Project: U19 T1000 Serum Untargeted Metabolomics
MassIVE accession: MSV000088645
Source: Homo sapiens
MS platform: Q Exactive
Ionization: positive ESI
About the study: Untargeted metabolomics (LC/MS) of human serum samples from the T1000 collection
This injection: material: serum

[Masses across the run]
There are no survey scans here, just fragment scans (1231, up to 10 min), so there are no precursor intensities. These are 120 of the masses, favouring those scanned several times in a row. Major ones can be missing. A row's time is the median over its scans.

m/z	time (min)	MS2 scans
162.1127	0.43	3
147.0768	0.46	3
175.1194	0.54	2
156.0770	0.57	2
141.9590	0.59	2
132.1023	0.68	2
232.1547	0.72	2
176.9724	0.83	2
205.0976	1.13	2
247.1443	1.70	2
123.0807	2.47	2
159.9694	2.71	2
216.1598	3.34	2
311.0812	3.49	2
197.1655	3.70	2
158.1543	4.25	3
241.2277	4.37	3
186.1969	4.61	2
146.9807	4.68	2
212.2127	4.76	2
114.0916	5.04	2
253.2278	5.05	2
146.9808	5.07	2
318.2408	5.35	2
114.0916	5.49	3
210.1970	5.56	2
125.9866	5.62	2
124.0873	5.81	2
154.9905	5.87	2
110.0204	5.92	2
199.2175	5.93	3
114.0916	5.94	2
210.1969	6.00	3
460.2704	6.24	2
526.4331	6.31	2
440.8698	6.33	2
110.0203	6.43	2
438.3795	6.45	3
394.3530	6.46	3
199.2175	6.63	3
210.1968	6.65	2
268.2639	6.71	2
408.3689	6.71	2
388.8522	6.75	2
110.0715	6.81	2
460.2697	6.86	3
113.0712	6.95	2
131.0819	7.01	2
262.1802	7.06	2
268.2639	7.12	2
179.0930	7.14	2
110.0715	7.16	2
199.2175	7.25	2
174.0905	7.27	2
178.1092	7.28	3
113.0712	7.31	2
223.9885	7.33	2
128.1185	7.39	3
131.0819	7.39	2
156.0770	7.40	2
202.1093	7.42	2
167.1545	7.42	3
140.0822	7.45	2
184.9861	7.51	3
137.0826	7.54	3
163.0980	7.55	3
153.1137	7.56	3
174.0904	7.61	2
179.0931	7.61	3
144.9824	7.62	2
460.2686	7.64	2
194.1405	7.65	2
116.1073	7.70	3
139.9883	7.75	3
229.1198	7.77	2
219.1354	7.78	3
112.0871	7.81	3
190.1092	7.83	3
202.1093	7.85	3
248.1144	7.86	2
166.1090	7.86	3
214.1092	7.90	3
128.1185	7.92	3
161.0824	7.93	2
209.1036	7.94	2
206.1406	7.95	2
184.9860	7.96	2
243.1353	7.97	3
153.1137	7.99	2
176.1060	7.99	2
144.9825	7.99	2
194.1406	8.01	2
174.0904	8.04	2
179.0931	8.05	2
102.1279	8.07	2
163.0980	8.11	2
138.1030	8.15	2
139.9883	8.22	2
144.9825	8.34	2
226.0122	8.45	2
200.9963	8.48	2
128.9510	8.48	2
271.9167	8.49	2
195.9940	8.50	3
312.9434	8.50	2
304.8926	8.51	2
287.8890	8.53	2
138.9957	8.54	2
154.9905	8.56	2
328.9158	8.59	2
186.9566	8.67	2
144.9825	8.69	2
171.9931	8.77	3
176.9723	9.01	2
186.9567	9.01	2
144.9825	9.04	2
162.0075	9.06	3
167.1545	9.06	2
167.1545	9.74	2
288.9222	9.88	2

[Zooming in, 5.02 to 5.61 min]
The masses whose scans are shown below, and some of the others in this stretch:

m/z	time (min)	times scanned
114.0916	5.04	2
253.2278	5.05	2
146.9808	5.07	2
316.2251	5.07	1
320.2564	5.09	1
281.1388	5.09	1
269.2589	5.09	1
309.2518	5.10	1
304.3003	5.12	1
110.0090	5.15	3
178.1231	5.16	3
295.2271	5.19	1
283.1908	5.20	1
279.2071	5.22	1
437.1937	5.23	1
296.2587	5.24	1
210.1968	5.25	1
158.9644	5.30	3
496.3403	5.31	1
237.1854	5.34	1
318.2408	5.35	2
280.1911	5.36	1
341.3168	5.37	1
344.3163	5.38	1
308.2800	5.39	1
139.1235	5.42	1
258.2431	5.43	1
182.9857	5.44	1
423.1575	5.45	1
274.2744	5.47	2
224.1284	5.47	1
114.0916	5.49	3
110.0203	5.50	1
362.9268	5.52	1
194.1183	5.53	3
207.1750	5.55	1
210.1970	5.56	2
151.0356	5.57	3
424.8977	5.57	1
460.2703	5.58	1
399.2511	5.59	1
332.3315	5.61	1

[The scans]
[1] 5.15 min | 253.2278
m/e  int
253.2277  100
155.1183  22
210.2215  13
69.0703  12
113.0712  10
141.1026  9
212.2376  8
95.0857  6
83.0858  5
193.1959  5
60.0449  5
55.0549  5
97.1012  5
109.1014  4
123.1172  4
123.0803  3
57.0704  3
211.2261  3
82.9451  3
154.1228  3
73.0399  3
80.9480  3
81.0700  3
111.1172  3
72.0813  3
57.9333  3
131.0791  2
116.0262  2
Ion formula probably C15H29N2O+. A better scan would help confirm this.
Peak formulas, by exact mass: 253.2277: C15H29N2O+ precursor; 210.2215: C14H28N+ (HNCO lost); 193.1959: C14H25+ (CH4N2O lost); 155.1183: C8H15N2O+ (C7H14 lost); 154.1228: C9H16NO+ (C6H13N lost); 141.1026: C7H13N2O+; 123.1172: C9H15+; 123.0803: C8H11O+; 113.0712: C5H9N2O+; 111.1172: C8H15+; 109.1014: C8H13+; 97.1012: C7H13+; 95.0857: C7H11+; 83.0858: C6H11+; 81.0700: C6H9+; 73.0399: C2H5N2O+; 72.0813: C4H10N+; 69.0703: C5H9+; 60.0449: C2H6NO+; 57.0704: C4H9+; 55.0549: C4H7+

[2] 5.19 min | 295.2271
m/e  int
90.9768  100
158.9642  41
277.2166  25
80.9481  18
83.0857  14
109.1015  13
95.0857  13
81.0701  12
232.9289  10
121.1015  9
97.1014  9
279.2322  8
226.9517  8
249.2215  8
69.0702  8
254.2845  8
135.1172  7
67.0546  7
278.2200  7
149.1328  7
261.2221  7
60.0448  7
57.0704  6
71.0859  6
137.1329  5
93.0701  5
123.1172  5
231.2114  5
Likely formula C18H30O3 ([M+H]+, ion C18H31O3+). Some main peaks are unassigned, so the spectrum may be mixed.

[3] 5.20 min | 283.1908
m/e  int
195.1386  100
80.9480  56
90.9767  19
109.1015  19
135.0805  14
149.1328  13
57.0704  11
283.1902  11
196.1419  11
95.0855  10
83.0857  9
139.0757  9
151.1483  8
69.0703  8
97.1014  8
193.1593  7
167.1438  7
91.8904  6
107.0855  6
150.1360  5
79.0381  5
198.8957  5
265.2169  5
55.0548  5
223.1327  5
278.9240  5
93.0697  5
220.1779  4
Likely formula C16H26O4 ([M+H]+, ion C16H27O4+).
Peak formulas, by exact mass: 283.1902: C16H27O4+ precursor; 223.1327: C13H19O3+ (C3H8O lost); 195.1386: C12H19O2+ (C4H8O2 lost); 193.1593: C13H21O+ (C3H6O3 lost); 167.1438: C11H19O+; 151.1483: C11H19+; 149.1328: C11H17+; 139.0757: C8H11O2+; 135.0805: C9H11O+; 109.1015: C8H13+; 107.0855: C8H11+; 97.1014: C7H13+; 95.0855: C7H11+; 93.0697: C7H9+; 83.0857: C6H11+; 69.0703: C5H9+; 57.0704: C4H9+; 55.0548: C4H7+

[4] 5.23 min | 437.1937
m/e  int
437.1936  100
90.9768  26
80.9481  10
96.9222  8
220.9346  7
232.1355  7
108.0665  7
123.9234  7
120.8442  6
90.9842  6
Ion formula probably C24H30NaO6+. A better scan would help confirm this.

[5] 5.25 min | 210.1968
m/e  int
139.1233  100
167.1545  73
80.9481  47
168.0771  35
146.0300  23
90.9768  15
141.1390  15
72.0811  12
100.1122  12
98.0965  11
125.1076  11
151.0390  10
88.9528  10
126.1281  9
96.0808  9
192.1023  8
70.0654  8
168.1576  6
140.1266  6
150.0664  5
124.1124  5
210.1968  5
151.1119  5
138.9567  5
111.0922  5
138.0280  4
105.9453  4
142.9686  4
Ion formula probably C12H24N3+.
Peak formulas, by exact mass: 210.1968: C12H24N3+ precursor; 167.1545: C10H19N2+ (C2H5N lost); 141.1390: C8H17N2+ (C4H7N lost); 139.1233: C8H15N2+ (C4H9N lost); 126.1281: C8H16N+ (C4H8N2 lost); 125.1076: C7H13N2+ (C5H11N lost); 124.1124: C8H14N+ (C4H10N2 lost); 111.0922: C6H11N2+ (C6H13N lost); 100.1122: C6H14N+; 98.0965: C6H12N+; 96.0808: C6H10N+; 72.0811: C4H10N+; 70.0654: C4H8N+

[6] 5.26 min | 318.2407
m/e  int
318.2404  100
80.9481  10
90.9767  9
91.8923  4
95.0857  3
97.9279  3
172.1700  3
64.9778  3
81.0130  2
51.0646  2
The ion is C18H33NNaO2+. Another ion of the same compound would help confirm this.

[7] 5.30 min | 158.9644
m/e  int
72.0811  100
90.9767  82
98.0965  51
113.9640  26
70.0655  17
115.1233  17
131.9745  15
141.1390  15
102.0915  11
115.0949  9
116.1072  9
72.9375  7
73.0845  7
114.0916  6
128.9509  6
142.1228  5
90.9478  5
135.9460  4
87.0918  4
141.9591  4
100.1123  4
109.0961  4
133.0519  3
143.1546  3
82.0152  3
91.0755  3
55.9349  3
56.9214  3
Likely salt cluster ion. A better scan would help confirm this.

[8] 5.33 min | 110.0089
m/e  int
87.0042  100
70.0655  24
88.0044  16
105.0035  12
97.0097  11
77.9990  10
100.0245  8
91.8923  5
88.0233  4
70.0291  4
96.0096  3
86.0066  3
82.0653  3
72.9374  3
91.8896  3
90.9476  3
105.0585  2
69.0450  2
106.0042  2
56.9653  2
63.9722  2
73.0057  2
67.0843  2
Likely magnesium adduct ion: MgC3H4NO2+.

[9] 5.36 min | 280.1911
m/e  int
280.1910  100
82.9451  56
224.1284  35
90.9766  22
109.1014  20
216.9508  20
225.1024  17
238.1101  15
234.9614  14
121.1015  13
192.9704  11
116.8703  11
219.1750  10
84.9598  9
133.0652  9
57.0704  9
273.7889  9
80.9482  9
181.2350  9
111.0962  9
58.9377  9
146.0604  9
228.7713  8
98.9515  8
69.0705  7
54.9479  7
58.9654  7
Ion formula probably C16H26NO3+.

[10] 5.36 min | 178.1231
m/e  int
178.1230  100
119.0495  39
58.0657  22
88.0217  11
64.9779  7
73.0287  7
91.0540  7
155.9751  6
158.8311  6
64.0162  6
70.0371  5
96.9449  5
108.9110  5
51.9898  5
The ion is C11H16NO+. A better scan would help confirm this.
Chance of each structure for C11H16NO [M]+: trimethyl(phenacyl)azanium, C[N+](C)(C)CC(=O)c1ccccc1: 36%; (2-formylphenyl)methyl-trimethylazanium, C[N+](C)(C)Cc1ccccc1C=O: 13%; (3-formylphenyl)methyl-trimethylazanium, C[N+](C)(C)Cc1cccc(C=O)c1: 9%; (4-formylphenyl)methyl-trimethylazanium, C[N+](C)(C)Cc1ccc(C=O)cc1: 3%; not listed: 39%
Peak formulas, by exact mass: 178.1230: C11H16NO+ precursor; 119.0495: C8H7O+ (C3H9N lost); 91.0540: C7H7+ (C4H9NO lost); 58.0657: C3H8N+

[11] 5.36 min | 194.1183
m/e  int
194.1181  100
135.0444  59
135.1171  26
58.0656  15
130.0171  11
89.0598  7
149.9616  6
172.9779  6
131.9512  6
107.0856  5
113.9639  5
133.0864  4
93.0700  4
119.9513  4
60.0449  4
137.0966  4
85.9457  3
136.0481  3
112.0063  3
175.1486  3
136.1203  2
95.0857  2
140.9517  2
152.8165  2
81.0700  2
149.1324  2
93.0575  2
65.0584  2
Ion formula probably C11H16NO2+.
Peak formulas, by exact mass: 194.1181: C11H16NO2+ precursor; 137.0966: C9H13O+ (C2H3NO lost); 135.1171: C10H15+ (CHNO2 lost); 135.0444: C8H7O2+ (C3H9N lost); 107.0856: C8H11+ (C3H5NO2 lost); 93.0700: C7H9+; 60.0449: C2H6NO+; 58.0656: C3H8N+

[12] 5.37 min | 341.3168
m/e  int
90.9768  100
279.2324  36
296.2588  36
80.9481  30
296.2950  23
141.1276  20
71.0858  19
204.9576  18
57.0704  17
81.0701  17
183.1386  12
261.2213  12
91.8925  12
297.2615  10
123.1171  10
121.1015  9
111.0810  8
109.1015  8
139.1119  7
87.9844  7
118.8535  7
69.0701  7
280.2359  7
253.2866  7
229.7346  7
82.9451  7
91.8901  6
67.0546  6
Ion formula probably C20H41N2O2+. Some main peaks are unassigned, so the spectrum may be mixed.

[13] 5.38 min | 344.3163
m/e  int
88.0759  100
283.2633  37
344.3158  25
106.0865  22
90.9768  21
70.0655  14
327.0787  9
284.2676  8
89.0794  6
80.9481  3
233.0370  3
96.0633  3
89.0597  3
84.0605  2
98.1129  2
Tentatively N,N-bis(2-hydroxyethyl)hexadecanamide, CCCCCCCCCCCCCCCC(=O)N(CCO)CCO or a related isomer (C20H41NO3, [M+H]+). Class: Fatty Acyls.
Peak formulas, by exact mass: 344.3158: C20H42NO3+ precursor; 283.2633: C18H35O2+ (C2H7NO lost); 106.0865: C4H12NO2+; 88.0759: C4H10NO+; 70.0655: C4H8N+

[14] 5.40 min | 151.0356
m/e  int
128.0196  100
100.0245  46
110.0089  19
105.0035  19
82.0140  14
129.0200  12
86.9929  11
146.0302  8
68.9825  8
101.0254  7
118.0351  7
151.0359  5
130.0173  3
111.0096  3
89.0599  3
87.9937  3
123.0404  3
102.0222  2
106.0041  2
Likely magnesium adduct ion: MgC5H7N2O2+.

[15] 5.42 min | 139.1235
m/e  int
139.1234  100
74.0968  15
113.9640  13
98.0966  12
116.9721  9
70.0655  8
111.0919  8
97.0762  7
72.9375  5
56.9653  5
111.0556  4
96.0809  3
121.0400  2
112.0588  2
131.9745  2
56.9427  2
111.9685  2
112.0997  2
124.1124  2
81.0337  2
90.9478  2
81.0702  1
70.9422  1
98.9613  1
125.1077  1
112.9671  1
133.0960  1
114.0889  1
Ion formula probably C8H15N2+. A better scan would help confirm this.
Peak formulas, by exact mass: 139.1234: C8H15N2+ precursor; 125.1077: C7H13N2+ (CH2 lost); 111.0919: C6H11N2+ (C2H4 lost); 98.0966: C6H12N+ (C2H3N lost); 97.0762: C5H9N2+ (C3H6 lost); 96.0809: C6H10N+ (C2H5N lost); 81.0702: C6H9+ (C2H6N2 lost); 74.0968: C4H12N+ (C4H3N lost); 70.0655: C4H8N+ (C4H7N lost)

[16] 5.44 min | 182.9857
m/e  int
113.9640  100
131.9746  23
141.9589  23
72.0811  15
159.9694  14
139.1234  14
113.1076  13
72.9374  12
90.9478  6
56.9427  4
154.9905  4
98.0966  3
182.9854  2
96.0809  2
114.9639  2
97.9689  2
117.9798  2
Likely inorganic or metal-containing ion.

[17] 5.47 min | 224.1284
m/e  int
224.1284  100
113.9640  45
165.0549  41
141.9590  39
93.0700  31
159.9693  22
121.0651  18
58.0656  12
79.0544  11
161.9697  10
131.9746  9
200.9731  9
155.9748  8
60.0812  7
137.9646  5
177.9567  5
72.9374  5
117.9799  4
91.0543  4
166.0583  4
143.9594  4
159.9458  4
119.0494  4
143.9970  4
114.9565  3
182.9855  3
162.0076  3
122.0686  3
The ion is C12H18NO3+.

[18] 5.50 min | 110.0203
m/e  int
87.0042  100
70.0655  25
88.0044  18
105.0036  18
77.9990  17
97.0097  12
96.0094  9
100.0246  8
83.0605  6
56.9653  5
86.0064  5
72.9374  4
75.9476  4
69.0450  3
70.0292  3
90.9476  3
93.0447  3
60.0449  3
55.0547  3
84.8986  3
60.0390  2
Likely inorganic or metal-containing ion.

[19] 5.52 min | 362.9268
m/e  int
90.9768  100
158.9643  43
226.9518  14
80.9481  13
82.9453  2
Likely salt cluster ion.

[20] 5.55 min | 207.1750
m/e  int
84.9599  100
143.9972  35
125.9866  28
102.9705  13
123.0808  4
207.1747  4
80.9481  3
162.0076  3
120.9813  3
The ion is C14H23O+. A better scan would help confirm this. Some main peaks are unassigned, so the spectrum may be mixed.

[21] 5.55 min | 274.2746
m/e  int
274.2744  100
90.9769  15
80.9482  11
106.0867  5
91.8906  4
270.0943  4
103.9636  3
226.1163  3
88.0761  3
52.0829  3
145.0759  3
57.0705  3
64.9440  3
The ion is C16H36NO2+.

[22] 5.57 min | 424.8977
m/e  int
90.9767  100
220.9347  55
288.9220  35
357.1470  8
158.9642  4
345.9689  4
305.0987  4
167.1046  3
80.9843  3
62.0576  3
Likely inorganic or metal-containing ion. A better scan would help confirm this.

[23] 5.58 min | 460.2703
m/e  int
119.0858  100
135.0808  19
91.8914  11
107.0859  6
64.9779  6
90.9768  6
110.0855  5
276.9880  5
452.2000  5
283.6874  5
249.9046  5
Low-mass fragments fit 135.0808 C9H11O+, 119.0858 C9H11+, 107.0859 C8H11+. Tentative formulas, best first: C26H38NO6+, score 0.50. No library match.

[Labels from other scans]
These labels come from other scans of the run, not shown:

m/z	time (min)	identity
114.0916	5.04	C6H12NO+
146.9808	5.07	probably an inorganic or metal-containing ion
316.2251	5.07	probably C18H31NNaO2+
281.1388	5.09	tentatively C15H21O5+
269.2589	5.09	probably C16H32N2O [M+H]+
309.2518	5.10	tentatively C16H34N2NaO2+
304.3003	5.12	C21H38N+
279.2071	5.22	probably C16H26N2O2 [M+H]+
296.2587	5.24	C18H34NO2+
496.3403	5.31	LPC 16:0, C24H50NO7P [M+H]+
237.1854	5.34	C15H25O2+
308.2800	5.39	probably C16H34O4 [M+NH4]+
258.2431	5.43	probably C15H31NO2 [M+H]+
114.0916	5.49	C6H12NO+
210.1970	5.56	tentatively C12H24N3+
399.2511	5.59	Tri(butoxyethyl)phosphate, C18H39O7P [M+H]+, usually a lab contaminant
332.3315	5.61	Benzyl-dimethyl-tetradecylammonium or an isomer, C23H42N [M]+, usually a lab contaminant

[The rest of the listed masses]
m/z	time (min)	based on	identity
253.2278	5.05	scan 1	tentatively C15H29N2O+
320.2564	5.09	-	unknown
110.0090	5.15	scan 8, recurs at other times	probably a magnesium adduct ion (perhaps background, or a peak's tail)
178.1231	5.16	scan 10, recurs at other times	probably C11H16NO+ (perhaps background, or a peak's tail)
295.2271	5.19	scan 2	probably C18H30O3 [M+H]+ (the spectrum may be mixed)
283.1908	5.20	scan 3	probably C16H26O4 [M+H]+
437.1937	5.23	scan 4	tentatively C24H30NaO6+
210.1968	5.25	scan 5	tentatively C12H24N3+
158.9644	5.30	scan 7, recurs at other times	probably a salt cluster ion (perhaps background, or a peak's tail)
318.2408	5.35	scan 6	probably C18H33NNaO2+
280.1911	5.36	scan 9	tentatively C16H26NO3+
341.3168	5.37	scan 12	tentatively C20H41N2O2+ (the spectrum may be mixed)
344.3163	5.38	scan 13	tentatively N,N-bis(2-hydroxyethyl)hexadecanamide or an isomer, C20H41NO3 [M+H]+, usually a lab contaminant
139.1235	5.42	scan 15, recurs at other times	tentatively C8H15N2+ (perhaps background, or a peak's tail)
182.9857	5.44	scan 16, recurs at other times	probably an inorganic or metal-containing ion (perhaps background, or a peak's tail)
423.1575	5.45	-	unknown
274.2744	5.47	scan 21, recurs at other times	probably C16H36NO2+ (perhaps background, or a peak's tail)
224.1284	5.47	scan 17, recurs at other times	probably C12H18NO3+ (perhaps background, or a peak's tail)
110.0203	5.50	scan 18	probably an inorganic or metal-containing ion
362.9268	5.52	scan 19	probably a salt cluster ion
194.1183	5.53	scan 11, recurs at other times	tentatively C11H16NO2+ (perhaps background, or a peak's tail)
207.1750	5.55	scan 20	probably C14H23O+ (the spectrum may be mixed)
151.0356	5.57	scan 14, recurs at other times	probably a magnesium adduct ion (perhaps background, or a peak's tail)
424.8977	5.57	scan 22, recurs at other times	probably an inorganic or metal-containing ion (perhaps background, or a peak's tail)
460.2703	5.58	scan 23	unknown